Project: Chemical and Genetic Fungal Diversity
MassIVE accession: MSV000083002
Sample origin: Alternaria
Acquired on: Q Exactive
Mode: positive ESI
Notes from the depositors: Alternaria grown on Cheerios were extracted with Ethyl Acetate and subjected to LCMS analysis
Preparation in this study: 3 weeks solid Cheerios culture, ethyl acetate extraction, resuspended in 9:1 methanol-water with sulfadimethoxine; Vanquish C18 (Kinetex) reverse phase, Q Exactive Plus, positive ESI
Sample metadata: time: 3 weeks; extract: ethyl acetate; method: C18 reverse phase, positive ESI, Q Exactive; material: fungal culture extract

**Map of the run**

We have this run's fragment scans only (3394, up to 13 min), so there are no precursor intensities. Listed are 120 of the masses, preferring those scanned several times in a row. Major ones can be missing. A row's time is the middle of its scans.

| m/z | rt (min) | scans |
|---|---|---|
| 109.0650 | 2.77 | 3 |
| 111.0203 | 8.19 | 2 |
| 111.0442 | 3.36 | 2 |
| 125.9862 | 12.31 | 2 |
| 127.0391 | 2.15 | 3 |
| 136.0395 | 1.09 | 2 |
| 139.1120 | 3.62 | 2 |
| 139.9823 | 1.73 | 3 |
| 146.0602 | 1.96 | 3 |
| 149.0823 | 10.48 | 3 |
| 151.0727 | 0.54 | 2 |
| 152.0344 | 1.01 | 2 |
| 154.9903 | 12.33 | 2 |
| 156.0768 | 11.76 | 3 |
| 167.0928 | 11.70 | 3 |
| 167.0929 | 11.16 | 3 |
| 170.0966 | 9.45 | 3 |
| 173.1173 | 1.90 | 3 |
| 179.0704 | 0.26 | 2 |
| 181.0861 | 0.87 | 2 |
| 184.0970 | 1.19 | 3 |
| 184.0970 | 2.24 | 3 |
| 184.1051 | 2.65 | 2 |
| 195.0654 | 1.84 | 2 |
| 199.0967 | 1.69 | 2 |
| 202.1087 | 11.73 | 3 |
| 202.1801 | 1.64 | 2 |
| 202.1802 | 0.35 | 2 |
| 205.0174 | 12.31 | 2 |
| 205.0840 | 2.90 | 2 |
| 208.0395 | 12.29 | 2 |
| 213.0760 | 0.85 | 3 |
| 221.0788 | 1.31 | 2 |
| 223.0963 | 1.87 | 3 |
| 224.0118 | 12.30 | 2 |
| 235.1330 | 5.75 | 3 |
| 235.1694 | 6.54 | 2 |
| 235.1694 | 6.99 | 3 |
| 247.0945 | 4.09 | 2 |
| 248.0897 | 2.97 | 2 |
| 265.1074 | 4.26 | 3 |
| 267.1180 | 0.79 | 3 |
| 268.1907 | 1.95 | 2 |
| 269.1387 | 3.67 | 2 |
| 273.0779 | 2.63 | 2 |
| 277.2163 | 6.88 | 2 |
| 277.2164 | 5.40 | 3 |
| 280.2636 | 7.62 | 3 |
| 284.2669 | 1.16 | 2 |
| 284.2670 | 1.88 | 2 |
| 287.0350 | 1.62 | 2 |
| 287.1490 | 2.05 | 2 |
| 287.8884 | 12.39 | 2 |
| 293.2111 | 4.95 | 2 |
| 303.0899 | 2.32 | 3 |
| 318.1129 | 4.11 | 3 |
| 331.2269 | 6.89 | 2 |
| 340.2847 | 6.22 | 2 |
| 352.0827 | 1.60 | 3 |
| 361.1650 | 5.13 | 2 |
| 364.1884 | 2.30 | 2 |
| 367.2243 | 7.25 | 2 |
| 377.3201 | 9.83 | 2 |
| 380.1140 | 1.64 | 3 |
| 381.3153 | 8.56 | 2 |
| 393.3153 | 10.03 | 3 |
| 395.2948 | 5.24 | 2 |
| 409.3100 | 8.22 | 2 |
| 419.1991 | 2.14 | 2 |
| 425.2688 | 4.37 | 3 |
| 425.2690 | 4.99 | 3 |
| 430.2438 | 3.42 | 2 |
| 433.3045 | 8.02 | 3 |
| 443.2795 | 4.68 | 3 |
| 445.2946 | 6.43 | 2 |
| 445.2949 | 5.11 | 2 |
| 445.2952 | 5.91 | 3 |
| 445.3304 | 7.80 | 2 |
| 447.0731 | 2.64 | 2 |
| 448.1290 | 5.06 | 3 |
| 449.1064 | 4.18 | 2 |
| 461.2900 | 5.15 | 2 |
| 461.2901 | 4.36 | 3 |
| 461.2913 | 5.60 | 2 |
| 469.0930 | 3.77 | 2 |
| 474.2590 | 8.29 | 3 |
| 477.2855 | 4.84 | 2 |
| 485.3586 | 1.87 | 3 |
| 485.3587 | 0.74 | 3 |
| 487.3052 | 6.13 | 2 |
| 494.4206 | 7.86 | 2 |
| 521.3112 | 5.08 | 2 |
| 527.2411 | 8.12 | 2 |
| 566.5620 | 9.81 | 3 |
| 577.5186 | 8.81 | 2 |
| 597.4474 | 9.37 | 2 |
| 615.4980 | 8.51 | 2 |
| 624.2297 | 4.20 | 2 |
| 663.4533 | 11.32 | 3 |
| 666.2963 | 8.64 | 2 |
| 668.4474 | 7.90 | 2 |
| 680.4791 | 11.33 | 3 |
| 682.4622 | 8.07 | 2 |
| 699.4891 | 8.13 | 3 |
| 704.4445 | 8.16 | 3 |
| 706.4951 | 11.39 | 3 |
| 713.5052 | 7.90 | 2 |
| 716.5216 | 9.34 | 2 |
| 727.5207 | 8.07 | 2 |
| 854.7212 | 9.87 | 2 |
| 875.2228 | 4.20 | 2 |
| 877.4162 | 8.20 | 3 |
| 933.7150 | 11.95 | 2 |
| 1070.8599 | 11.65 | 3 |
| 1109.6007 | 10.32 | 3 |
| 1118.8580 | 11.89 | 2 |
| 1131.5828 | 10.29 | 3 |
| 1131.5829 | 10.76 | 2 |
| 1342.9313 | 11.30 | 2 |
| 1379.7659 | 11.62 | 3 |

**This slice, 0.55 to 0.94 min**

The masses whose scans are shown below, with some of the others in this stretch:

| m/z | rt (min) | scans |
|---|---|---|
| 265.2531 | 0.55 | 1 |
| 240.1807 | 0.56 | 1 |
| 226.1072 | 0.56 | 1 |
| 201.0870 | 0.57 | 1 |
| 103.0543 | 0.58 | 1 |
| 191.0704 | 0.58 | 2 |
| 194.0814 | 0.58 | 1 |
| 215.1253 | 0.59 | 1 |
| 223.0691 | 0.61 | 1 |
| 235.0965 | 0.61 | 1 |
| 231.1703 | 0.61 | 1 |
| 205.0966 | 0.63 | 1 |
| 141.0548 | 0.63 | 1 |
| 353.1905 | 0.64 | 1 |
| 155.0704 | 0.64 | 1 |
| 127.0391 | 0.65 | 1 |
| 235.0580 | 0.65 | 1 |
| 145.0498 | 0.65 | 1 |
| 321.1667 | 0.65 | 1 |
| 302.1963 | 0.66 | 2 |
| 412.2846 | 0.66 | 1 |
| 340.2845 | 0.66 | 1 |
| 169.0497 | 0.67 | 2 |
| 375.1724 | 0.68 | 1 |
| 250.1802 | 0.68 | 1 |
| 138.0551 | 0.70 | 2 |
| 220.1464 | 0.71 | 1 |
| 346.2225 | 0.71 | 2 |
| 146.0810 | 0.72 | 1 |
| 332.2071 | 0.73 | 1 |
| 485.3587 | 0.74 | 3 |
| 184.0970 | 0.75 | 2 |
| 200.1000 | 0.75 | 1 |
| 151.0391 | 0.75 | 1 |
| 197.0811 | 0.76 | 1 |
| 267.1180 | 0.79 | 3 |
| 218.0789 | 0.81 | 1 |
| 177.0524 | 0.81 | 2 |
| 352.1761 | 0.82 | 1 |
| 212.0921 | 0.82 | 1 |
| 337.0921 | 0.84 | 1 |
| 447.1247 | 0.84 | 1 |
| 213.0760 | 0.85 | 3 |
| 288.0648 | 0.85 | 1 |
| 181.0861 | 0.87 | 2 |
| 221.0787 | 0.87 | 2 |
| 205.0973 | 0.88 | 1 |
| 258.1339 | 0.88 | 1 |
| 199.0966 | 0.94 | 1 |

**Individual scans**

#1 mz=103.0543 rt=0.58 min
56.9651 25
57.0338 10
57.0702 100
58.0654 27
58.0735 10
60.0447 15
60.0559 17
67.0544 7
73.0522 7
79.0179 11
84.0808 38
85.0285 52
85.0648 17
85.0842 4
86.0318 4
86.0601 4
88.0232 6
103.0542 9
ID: No confident match or formula.

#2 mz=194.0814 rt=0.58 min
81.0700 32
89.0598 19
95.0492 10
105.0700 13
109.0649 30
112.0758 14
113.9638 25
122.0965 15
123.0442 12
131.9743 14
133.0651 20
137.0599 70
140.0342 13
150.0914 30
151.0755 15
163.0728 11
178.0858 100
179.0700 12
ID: Losses from the precursor: HNCO to 151.0755, CO2 to 150.0914. Ion formula C10H12NO3+; adduct and structure open. Estimated probability 0.96.

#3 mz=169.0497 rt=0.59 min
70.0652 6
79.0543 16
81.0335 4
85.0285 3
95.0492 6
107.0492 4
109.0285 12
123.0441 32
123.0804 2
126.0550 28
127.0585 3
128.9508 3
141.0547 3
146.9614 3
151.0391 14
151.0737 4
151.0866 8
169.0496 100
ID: Losses from the precursor: H2O to 151.0391, CH2O2 to 123.0441, C2H4O2 to 109.0285, C2H2O3 to 95.0492. Fragments with one fitting formula: 123.0441 C7H7O2+, 109.0285 C6H5O2+, 107.0492 C7H7O+, 95.0492 C6H7O+, 79.0543 C6H7+.

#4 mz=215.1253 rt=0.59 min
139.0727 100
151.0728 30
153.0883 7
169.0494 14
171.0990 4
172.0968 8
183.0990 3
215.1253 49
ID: Tentatively 2-N,4-N-bis(methoxymethyl)-1,3,5-triazine-2,4,6-triamine, COCNc1nc(N)nc(NCOC)n1 (C7H14N6O2, [M+H]+). Estimated probability 0.66. Class: Triazines.
Chance of each structure for C7H14N6O2 [M+H]+:
2-N,4-N-bis(methoxymethyl)-1,3,5-triazine-2,4,6-triamine, COCNc1nc(N)nc(NCOC)n1, p=0.66
2-N,2-N-bis(methoxymethyl)-1,3,5-triazine-2,4,6-triamine, COCN(COC)c1nc(N)nc(N)n1, p=0.10
none of these, p=0.24

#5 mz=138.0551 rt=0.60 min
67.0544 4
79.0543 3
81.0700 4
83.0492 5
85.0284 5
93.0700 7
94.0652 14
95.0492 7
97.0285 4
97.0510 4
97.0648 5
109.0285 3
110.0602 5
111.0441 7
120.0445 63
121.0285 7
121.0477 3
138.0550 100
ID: Ion formula C7H8NO2+; adduct and structure open. Estimated probability 1.00.

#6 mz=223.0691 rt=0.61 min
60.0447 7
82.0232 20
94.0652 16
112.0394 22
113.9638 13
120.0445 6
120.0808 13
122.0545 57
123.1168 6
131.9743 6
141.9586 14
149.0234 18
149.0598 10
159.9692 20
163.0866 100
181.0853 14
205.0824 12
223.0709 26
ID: Ion formula C8H12N2NaO4+; adduct and structure open. This ion alone may not settle the call.

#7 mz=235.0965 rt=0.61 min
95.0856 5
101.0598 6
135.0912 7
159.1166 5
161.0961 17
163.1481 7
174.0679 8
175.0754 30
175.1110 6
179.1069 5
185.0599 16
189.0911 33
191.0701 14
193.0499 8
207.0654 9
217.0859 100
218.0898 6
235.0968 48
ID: Ion C13H15O4+, likely [M+H]+ of C13H14O4; structure open. Estimated probability 0.82.

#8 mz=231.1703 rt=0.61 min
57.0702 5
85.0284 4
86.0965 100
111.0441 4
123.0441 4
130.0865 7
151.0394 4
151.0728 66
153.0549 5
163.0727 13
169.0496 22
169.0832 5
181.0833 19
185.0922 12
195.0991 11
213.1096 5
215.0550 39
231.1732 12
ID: Peaks explained: 130.0865 C6H12NO2+, 111.0441 C6H7O2+, 86.0965 C5H12N+, 57.0702 C4H9+. Ion C11H23N2O3+, likely [M+H]+ of C11H22N2O3; structure open. Some main peaks are unassigned, so the spectrum may be mixed.

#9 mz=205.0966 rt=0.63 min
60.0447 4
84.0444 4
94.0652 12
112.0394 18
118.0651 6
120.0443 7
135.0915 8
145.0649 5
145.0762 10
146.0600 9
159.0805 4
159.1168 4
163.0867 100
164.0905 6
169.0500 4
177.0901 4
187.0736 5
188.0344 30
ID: Fragments: 163.0867 C9H11N2O+, 146.0600 C9H8NO+, 145.0762 C9H9N2+, 135.0915 C8H11N2+, 112.0394 C5H6NO2+, 94.0652 C6H8N+. Ion formula C11H13N2O2+; adduct and structure open. Estimated probability 0.99.

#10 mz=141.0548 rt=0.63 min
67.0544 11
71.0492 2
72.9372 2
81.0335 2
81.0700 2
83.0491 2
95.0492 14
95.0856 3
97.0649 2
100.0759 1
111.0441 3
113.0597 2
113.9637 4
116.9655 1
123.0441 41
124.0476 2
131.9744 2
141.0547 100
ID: Fragment formulas: 123.0441 C7H7O2+, 95.0492 C6H7O+. Level 3: related to the [M+H-H2O]+ ion of 3,4-dihydroxyphenylglycol, OCC(O)c1ccc(O)c(O)c1, with -C (-12.0000 Da). Ion formula C7H9O3+. The scaffold is a hypothesis.

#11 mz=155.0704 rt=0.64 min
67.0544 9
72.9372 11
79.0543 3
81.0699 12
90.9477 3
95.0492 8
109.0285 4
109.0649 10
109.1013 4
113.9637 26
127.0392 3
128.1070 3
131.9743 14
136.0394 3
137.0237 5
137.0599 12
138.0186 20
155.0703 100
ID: Losses from the precursor: H2O to 137.0599, CH2O2 to 109.0649, C2H4O2 to 95.0492, C2H2O3 to 81.0699. Peaks explained: 137.0599 C8H9O2+, 109.0649 C7H9O+, 81.0699 C6H9+, 67.0544 C5H7+. Ion C8H11O3+, likely [M+H]+ of C8H10O3; structure open.

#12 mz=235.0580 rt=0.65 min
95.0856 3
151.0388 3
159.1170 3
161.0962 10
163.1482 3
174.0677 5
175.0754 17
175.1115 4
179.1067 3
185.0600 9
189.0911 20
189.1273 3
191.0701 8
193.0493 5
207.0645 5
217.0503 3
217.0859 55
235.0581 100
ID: Best ion formula, uncertain: C10H12NaO5+. This ion alone may not settle the call.

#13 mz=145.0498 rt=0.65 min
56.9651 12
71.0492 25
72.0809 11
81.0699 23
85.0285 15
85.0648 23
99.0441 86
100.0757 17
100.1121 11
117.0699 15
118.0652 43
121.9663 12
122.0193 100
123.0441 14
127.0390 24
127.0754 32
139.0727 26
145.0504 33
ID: Losses from the precursor: H2O to 127.0390, CH2O2 to 99.0441, C2H4O2 to 85.0285, C2H2O3 to 71.0492. Ion formula C6H9O4+; adduct and structure open.

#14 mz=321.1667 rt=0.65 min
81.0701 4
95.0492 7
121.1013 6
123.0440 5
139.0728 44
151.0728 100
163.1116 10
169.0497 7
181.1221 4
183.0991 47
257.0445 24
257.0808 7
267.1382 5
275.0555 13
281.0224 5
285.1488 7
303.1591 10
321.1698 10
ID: Best ion formula, uncertain: C13H25N2O7+. This spectrum alone may not be enough to confirm it.

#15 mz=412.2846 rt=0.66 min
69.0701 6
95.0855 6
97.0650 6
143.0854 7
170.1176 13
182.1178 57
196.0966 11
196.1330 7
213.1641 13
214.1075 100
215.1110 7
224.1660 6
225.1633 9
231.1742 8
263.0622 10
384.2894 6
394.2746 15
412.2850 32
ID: Losses from the precursor: H2O to 394.2746. Ion formula C26H38NO3+; adduct and structure open. Estimated probability 0.99. Class: Prenol lipids.

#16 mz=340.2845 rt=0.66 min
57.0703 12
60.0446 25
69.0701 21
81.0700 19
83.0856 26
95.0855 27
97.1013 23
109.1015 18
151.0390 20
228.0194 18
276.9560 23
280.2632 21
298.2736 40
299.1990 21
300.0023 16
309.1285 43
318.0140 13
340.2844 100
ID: Losses from the precursor: C2H2O to 298.2736, C2H4O2 to 280.2632. Fragments: 298.2736 C18H36NO2+, 95.0855 C7H11+, 83.0856 C6H11+, 60.0446 C2H6NO+. Ion formula C20H38NO3+; adduct and structure open. Estimated probability 1.00.

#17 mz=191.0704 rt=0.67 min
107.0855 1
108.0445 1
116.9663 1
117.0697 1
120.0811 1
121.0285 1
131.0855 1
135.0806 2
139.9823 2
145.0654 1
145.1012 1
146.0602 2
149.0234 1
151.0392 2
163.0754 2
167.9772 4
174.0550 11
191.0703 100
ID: Losses from the precursor: CO to 163.0754. Best ion formula, uncertain: C11H11O3+. A better scan would help confirm this.

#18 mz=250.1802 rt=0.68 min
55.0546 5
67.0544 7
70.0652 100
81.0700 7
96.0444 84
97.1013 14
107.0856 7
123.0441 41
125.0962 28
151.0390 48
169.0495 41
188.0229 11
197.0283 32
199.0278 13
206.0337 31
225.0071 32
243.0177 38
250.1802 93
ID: Ion C15H24NO2+, likely [M+H]+ of C15H23NO2; structure open. Estimated probability 0.83.
Chance of each structure:
1-(2,3-dihydro-1H-pyrrol-1-yl)-2-methyldec-8-ene-1,3-dione, CC=CCCCCC(=O)C(C)C(=O)N1C=CCC1 as [M+H]+, p=0.38
CC(O)CCCCCC(=O)C(C)C(=O)N1C=CCC1 as [M+H-H2O]+ (in silico), p=0.05
none of these, p=0.57

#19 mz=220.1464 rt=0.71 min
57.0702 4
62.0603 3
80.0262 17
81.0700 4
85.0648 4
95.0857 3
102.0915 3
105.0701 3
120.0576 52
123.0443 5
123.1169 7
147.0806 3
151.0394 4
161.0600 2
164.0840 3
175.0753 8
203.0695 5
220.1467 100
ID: Ion C11H23ClNO+, likely [M+H]+ of C11H22ClNO; structure open. Estimated probability 0.81.
Chance of each structure for C11H22ClNO [M+H]+:
CC1(C)CC(O)CC(C)(C)N1CCCl (in silico), p=0.21
none of these, p=0.79

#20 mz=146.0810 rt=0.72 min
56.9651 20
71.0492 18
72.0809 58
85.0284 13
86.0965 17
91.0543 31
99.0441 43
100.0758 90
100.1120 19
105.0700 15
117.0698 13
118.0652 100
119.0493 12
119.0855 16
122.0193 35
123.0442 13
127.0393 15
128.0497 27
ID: Losses from the precursor: CH2O2 to 100.0758, C2H2O3 to 72.0809, C2H5NO2 to 71.0492. Fragment formulas: 100.0758 C5H10NO+, 72.0809 C4H10N+. Ion C6H12NO3+, likely [M+H]+ of C6H11NO3; structure open.

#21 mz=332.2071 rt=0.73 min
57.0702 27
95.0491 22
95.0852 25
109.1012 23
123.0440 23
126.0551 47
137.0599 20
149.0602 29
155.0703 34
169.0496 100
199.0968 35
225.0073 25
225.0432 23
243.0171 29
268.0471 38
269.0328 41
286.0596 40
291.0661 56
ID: Best ion formula, uncertain: C16H30NO6+. A better scan would help confirm this. Estimated probability 0.77.

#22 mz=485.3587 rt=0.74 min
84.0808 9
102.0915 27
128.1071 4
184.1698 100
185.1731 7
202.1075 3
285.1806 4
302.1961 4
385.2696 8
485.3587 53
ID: Best ion formula, uncertain: C26H49N2O6+. Estimated probability 0.50.
Chance of each structure for C26H48N2O6 [M+H]+:
CC1(C)CC(O)CC(C)(C)N1CCOC(=O)CCC(=O)OCCN1C(C)(C)CC(O)CC1(C)C (in silico), p=0.16
none of these, p=0.84

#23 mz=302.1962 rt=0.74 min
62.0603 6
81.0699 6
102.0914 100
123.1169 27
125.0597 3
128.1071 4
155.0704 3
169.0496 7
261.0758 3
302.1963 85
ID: Tentatively CC1(C)CC(OC(=O)CCC(=O)O)CC(C)(C)N1CCO (C15H27NO5, [M+H]+). Estimated probability 0.64.
Chance of each structure for C15H27NO5 [M+H]+:
CC1(C)CC(OC(=O)CCC(=O)O)CC(C)(C)N1CCO, p=0.64
CC1(C)CC(O)CC(C)(C)N1CCOC(=O)CCC(=O)O, p=0.05
CCON1C(C)(C)CC(OC(=O)CCC(=O)O)CC1(C)C, p=0.04
CC(O)N1C(C)(C)CC(OC(=O)CCC(=O)O)CC1(C)C, p=0.03
none of these, p=0.24

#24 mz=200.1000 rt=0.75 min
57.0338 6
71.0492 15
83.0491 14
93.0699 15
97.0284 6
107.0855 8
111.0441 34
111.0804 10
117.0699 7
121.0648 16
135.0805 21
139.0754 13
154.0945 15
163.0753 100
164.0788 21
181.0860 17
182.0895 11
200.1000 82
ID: Losses from the precursor: H2O to 182.0895, CH2O2 to 154.0945. Ion C10H15O4+, likely [M+H]+ of C10H14O4; structure open. The selected precursor is its M+1 isotope peak. Estimated probability 0.86.

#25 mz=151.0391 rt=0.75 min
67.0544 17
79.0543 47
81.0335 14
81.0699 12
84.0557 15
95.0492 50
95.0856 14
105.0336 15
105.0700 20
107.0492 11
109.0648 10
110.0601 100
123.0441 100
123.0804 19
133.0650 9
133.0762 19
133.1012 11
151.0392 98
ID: Losses from the precursor: CO to 123.0441, CO2 to 107.0492, CH2O2 to 105.0336. Fragments: 123.0441 C7H7O2+, 95.0492 C6H7O+. Ion formula C8H7O3+; adduct and structure open. Estimated probability 1.00.

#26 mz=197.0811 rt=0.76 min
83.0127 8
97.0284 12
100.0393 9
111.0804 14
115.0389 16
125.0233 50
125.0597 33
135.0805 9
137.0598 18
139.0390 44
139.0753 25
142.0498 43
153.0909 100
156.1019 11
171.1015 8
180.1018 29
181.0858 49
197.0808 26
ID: Ion formula C10H13O4+; adduct and structure open. Estimated probability 0.99.

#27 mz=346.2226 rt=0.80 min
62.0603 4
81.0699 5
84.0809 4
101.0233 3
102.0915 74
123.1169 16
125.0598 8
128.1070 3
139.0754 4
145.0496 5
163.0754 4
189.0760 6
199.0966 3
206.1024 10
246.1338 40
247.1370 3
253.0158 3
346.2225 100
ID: Ion C17H32NO6+, likely [M+H]+ of C17H31NO6; structure open. Estimated probability 0.97.
Chance of each structure for C17H31NO6 [M+H]+:
CC1(C)CC(O)CC(C)(C)N1CCOC(=O)CCC(=O)OCCO (in silico), p=0.16
COC(=O)CC(OCCN1C(C)(C)CC(O)CC1(C)C)C(=O)OC, p=0.03
none of these, p=0.81

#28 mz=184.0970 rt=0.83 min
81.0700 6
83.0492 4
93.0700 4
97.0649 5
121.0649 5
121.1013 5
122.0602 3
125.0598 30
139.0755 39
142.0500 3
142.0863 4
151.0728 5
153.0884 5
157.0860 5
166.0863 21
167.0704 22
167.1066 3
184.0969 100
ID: Peaks explained: 139.0755 C8H11O2+, 125.0598 C7H9O2+. Ion C9H14NO3+, likely [M+H]+ of C9H13NO3; structure open. Estimated probability 0.91.
Chance of each structure for C9H13NO3 [M+H]+:
3-Aipta, CC(=O)C1=C(O)C(C(C)C)NC1=O, p=0.19
none of these, p=0.81

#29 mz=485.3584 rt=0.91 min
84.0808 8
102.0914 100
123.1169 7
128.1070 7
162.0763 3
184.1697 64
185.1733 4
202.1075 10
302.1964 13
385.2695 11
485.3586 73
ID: Ion C26H49N2O6+, likely [M+H]+ of C26H48N2O6; structure open. Estimated probability 0.98. Class: Piperidines.
Chance of each structure for C26H48N2O6 [M+H]+:
CC1(C)CC(OC(=O)CCC(=O)OC2CC(C)(C)N(CCO)C(C)(C)C2)CC(C)(C)N1CCO, p=0.49
CCON1C(C)(C)CC(OC(=O)CCC(=O)OC2CC(C)(C)N(OCC)C(C)(C)C2)CC1(C)C, p=0.05
none of these, p=0.46

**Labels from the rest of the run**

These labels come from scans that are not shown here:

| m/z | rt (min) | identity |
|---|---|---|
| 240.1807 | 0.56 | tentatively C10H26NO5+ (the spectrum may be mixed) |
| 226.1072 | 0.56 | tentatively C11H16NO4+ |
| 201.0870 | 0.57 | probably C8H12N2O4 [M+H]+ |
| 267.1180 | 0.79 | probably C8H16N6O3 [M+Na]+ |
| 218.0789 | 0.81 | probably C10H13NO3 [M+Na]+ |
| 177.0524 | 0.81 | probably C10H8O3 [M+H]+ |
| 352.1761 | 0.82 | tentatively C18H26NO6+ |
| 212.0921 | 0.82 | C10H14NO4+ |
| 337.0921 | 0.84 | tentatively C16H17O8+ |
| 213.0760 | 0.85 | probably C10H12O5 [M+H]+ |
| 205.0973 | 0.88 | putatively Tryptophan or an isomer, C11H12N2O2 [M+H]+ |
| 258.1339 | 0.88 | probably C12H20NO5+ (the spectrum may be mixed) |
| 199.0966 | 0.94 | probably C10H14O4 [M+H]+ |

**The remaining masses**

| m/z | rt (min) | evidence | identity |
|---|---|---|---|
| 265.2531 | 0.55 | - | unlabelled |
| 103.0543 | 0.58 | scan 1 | unlabelled |
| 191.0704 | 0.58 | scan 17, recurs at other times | tentatively C11H11O3+ (perhaps background, or a peak's tail) |
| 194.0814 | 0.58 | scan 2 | C10H12NO3+ |
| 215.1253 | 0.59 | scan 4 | tentatively 2-N,4-N-bis(methoxymethyl)-1,3,5-triazine-2,4,6-triamine, C7H14N6O2 [M+H]+, usually a lab contaminant |
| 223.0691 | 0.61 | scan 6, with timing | probably [M+Na]+ of the molecule that gives 201.0870 (C8H12N2O4) |
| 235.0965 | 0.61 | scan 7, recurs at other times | probably C13H14O4 [M+H]+ (perhaps background, or a peak's tail) |
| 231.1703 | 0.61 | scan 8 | probably C11H22N2O3 [M+H]+ (the spectrum may be mixed) |
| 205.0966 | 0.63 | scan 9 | C11H13N2O2+ |
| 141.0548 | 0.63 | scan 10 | C7H9O3+ |
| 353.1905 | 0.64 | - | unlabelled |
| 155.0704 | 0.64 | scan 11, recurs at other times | probably C8H10O3 [M+H]+ (perhaps background, or a peak's tail) |
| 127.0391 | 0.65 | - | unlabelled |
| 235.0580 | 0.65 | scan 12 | tentatively C10H12NaO5+ |
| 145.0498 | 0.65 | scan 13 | probably C6H9O4+ |
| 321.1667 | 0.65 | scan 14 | tentatively C13H25N2O7+ |
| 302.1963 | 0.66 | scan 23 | tentatively CC1(C)CC(OC(=O)CCC(=O)O)CC(C)(C)N1CCO, C15H27NO5 [M+H]+, usually a lab contaminant |
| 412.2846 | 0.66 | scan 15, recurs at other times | C26H38NO3+ (perhaps background, or a peak's tail) |
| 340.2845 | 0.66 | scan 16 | C20H38NO3+ |
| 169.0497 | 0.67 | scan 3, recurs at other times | unlabelled (perhaps background, or a peak's tail) |
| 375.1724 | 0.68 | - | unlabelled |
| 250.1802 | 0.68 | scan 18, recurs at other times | probably C15H23NO2 [M+H]+ (perhaps background, or a peak's tail) |
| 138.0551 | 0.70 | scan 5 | C7H8NO2+ |
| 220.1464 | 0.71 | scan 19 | probably C11H22ClNO [M+H]+ |
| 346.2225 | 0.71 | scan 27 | probably C17H31NO6 [M+H]+ |
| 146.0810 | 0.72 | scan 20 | probably C6H11NO3 [M+H]+ |
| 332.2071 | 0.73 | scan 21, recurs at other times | tentatively C16H30NO6+ (perhaps background, or a peak's tail) |
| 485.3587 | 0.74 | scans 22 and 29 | probably C26H48N2O6 [M+H]+ |
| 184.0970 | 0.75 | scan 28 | probably C9H13NO3 [M+H]+ |
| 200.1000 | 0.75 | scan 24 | perhaps an isotope peak of C10H15O4+ |
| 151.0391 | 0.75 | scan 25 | C8H7O3+ |
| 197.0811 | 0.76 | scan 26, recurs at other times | C10H13O4+ (perhaps background, or a peak's tail) |
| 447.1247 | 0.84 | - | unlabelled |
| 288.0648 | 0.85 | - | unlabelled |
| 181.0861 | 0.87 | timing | probably [M+H-H2O]+ of the molecule that gives 199.0966 (C10H14O4) |
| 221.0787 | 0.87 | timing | probably [M+Na]+ of the molecule that gives 199.0966 (C10H14O4) |

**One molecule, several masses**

- At 0.57 min, 2 masses probably come from one molecule, C8H12N2O4: 201.0870 [M+H]+ and 223.0691 [M+Na]+.
- At 0.94 min, 3 masses probably come from one molecule, C10H14O4: 199.0966 [M+H]+, 221.0787 [M+Na]+ and 181.0861 [M+H-H2O]+.